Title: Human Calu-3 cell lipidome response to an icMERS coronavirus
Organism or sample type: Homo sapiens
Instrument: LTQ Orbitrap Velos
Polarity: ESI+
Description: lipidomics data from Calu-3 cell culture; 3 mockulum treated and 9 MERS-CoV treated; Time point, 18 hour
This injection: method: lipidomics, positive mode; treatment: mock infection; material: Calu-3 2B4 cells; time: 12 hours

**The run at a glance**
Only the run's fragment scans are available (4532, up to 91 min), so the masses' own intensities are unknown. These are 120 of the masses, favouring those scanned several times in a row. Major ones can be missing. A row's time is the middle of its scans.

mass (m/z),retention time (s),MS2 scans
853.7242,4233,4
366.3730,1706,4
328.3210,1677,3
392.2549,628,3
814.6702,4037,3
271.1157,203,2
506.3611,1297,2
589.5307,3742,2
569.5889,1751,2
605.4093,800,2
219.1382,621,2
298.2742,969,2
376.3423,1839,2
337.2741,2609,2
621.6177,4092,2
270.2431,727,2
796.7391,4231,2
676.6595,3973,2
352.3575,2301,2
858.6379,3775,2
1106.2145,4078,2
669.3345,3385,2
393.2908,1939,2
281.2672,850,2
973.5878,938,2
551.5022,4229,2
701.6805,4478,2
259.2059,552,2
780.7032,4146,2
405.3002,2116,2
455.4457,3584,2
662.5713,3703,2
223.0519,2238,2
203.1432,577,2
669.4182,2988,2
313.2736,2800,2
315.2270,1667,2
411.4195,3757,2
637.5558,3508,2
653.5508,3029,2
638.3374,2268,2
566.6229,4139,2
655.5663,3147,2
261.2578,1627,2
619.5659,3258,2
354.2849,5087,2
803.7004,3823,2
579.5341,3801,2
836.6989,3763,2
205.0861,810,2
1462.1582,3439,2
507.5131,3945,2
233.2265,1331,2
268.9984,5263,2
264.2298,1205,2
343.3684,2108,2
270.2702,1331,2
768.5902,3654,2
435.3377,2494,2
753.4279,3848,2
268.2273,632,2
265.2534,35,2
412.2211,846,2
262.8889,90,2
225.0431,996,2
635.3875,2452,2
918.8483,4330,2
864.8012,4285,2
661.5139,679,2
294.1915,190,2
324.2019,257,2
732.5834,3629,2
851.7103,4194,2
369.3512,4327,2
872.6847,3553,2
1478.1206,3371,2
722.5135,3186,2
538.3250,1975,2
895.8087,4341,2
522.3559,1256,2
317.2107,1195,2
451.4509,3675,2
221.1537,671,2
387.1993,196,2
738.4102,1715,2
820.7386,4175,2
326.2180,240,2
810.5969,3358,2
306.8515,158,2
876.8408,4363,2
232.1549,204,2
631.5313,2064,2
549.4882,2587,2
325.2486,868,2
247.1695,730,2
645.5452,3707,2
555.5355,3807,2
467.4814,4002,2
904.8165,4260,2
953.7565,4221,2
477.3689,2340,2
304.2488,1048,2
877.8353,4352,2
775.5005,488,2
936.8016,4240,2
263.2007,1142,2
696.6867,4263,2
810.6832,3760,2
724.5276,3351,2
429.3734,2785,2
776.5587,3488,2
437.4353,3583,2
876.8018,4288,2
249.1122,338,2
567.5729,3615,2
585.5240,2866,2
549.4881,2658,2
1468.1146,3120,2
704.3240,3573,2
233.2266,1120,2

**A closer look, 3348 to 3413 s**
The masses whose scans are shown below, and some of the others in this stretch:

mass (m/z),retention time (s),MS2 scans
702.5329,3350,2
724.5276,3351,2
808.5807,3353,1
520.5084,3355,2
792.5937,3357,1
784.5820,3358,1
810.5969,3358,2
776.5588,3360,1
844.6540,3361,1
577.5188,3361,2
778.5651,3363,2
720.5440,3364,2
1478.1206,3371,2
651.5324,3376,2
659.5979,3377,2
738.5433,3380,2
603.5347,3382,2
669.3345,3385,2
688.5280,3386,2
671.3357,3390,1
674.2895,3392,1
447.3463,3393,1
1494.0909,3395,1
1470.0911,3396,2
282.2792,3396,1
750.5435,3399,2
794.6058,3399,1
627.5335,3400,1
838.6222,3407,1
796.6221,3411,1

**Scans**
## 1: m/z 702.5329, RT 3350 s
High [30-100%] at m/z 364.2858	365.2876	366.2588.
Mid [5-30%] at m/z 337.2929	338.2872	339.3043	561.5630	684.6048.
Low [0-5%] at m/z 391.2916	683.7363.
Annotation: Tentative composition C39H75NO7P+. The selected precursor is its M+2 isotope peak.

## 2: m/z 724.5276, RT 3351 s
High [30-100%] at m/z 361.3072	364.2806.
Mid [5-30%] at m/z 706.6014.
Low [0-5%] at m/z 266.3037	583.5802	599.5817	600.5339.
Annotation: Tentative composition C41H75NO7P+. A better scan would help confirm this.

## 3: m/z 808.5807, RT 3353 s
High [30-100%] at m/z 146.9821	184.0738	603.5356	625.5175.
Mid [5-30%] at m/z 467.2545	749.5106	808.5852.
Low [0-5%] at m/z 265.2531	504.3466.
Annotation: Tentatively the lipid PC 36:2 (C44H84NO8P, [M+Na]+). A better scan would help confirm this. Confidence 0.55.
Annotated peaks: 808.5852 = precursor | 749.5106 = C41H75NaO8P+ | 603.5356 = C39H71O4+ | 467.2545 = C23H41NaO6P+ | 265.2531 = C18H33O+ | 146.9821 = C2H5NaO4P+

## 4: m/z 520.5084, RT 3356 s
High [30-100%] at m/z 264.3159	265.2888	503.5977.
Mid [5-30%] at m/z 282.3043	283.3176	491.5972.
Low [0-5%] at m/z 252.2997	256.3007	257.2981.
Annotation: Tentative composition C34H66NO2+. Much of the strong signal is not assigned to this ion.

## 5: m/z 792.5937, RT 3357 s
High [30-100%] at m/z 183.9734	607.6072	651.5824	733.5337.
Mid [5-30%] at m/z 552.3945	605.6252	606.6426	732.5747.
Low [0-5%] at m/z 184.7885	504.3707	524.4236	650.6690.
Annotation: Tentative composition C46H83NO7P+. A better scan would help confirm this.

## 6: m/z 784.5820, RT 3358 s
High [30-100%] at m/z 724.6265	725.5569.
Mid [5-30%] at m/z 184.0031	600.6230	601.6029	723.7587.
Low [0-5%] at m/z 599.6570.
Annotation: Tentative composition C44H83NO8P+. A better scan would help confirm this. Much of the strong signal is not assigned to this ion.

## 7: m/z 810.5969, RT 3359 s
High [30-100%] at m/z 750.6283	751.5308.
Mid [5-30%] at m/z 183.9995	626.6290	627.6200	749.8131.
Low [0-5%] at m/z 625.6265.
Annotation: Composition C46H85NO8P+; not identified further. A better scan would help confirm this.

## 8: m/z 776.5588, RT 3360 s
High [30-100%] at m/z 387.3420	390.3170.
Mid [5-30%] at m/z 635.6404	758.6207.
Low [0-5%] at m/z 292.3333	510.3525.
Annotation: Tentatively the lipid PE 40:5 (C45H80NO8P, [M+H-H2O]+). A better scan would help confirm this. Confidence 0.67.
Annotated peaks: 390.3170 = C28H40N+

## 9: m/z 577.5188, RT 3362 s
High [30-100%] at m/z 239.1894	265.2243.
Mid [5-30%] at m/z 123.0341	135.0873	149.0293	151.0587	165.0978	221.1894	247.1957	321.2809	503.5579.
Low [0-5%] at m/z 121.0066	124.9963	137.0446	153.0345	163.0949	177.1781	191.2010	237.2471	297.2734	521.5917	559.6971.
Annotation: Tentative composition C37H69O4+.

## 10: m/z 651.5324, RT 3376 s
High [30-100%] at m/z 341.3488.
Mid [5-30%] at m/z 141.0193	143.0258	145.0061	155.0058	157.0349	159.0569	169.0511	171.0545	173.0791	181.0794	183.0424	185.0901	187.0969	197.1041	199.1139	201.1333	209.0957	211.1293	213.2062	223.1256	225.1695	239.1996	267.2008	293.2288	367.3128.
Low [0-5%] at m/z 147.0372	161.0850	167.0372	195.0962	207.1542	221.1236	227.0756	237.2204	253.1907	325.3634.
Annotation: Composition C43H71O4+; not identified further. A better scan would help confirm this. Much of the strong signal is not assigned to this ion.

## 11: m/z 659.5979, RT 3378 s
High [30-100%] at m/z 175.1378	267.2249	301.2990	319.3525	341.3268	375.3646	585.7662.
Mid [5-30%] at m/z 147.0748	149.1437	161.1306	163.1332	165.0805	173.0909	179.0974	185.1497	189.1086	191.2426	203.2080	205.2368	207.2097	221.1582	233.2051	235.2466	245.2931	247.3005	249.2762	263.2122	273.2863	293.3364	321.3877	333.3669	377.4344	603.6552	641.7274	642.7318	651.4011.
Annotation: Tentative composition C43H79O4+.

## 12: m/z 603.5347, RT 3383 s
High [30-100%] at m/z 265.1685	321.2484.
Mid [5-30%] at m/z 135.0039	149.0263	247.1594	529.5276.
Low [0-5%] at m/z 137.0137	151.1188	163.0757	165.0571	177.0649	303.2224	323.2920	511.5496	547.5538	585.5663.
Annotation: Composition C39H71O4+; not identified further. A better scan would help confirm this. Much of the strong signal is not assigned to this ion.

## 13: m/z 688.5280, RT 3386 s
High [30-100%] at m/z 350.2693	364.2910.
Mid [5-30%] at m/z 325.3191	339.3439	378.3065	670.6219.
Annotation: Composition C38H75NO7P+; not identified further. A better scan would help confirm this.

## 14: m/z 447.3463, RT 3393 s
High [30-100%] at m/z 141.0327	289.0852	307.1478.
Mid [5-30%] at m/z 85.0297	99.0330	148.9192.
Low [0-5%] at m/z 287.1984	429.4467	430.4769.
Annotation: Tentative composition C28H47O4+. A better scan would help confirm this. Much of the strong signal is not assigned to this ion.

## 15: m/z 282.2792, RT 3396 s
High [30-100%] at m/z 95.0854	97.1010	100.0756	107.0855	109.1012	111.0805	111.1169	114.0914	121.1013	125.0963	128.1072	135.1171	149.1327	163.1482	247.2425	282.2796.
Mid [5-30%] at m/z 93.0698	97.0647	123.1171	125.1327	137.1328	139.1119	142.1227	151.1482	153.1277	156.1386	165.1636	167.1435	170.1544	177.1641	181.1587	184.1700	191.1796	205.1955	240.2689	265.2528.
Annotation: Tentatively the lipid FA 18:1 amide (C18H35NO, [M+H]+). Confidence 0.62.
Annotated peaks: 282.2796 = precursor | 265.2528 = C18H33O+ | 247.2425 = C18H31+ | 240.2689 = C16H34N+ | 205.1955 = C15H25+ | 184.1700 = C11H22NO+ | 181.1587 = C12H21O+ | 170.1544 = C10H20NO+ | 167.1435 = C11H19O+ | 165.1636 = C12H21+ | 156.1386 = C9H18NO+ | 153.1277 = C10H17O+ | 151.1482 = C11H19+ | 149.1327 = C11H17+ | 142.1227 = C8H16NO+ | 139.1119 = C9H15O+ | 137.1328 = C10H17+ | 135.1171 = C10H15+ | 128.1072 = C7H14NO+ | 125.1327 = C9H17+ | 125.0963 = C8H13O+ | 123.1171 = C9H15+ | 121.1013 = C9H13+ | 114.0914 = C6H12NO+ | 111.1169 = C8H15+ | 111.0805 = C7H11O+ | 109.1012 = C8H13+ | 107.0855 = C8H11+ | 100.0756 = C5H10NO+ | 97.1010 = C7H13+ | 97.0647 = C6H9O+ | 95.0854 = C7H11+ | 93.0698 = C7H9+

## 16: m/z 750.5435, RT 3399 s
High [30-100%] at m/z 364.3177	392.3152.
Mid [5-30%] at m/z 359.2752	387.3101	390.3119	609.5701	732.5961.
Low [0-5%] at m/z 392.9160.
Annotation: Tentative composition C43H77NO7P+. A better scan would help confirm this. Confidence 0.72.
Annotated peaks: 392.3152 = C24H42NO3+ | 359.2752 = C27H35+

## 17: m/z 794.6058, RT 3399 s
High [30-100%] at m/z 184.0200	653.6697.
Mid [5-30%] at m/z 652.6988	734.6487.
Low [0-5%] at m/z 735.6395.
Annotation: Tentative composition C46H85NO7P+. A better scan would help confirm this. Much of the strong signal is not assigned to this ion.

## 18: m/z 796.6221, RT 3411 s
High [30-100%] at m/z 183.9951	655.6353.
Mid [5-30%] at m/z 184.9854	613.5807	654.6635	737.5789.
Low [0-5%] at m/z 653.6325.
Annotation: Tentative composition C46H87NO7P+. A better scan would help confirm this. Confidence 0.71.
Annotated peaks: 184.9854 = C3H6O7P+

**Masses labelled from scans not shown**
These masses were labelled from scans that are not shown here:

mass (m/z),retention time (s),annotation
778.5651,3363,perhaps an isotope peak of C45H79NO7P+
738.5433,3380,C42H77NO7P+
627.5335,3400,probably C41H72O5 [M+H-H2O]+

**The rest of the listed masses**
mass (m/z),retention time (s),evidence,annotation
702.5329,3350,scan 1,perhaps an isotope peak of C39H75NO7P+
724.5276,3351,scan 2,tentatively C41H75NO7P+
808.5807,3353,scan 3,"tentatively PC 36:2, C44H84NO8P [M+Na]+"
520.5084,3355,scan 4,tentatively C34H66NO2+ (the spectrum may be mixed)
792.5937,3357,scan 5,tentatively C46H83NO7P+
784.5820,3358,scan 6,tentatively C44H83NO8P+ (the spectrum may be mixed)
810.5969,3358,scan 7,probably C46H85NO8P+
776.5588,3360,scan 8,"tentatively PE 40:5, C45H80NO8P [M+H-H2O]+"
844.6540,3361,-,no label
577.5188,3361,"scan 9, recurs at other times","tentatively C37H69O4+ (perhaps background, or a peak's tail)"
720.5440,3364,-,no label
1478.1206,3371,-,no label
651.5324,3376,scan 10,probably C43H71O4+ (the spectrum may be mixed)
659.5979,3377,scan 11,tentatively C43H79O4+
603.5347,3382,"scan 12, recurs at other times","probably C39H71O4+ (the spectrum may be mixed) (perhaps background, or a peak's tail)"
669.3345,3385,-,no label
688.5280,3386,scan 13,probably C38H75NO7P+
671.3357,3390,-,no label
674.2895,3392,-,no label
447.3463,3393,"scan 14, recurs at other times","tentatively C28H47O4+ (the spectrum may be mixed) (perhaps background, or a peak's tail)"
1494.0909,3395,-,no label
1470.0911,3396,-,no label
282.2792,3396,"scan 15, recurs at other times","tentatively FA 18:1 amide, C18H35NO [M+H]+, usually a lab contaminant (perhaps background, or a peak's tail)"
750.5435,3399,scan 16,tentatively C43H77NO7P+
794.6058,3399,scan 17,tentatively C46H85NO7P+ (the spectrum may be mixed)
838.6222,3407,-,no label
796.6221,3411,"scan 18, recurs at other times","tentatively C46H87NO7P+ (perhaps background, or a peak's tail)"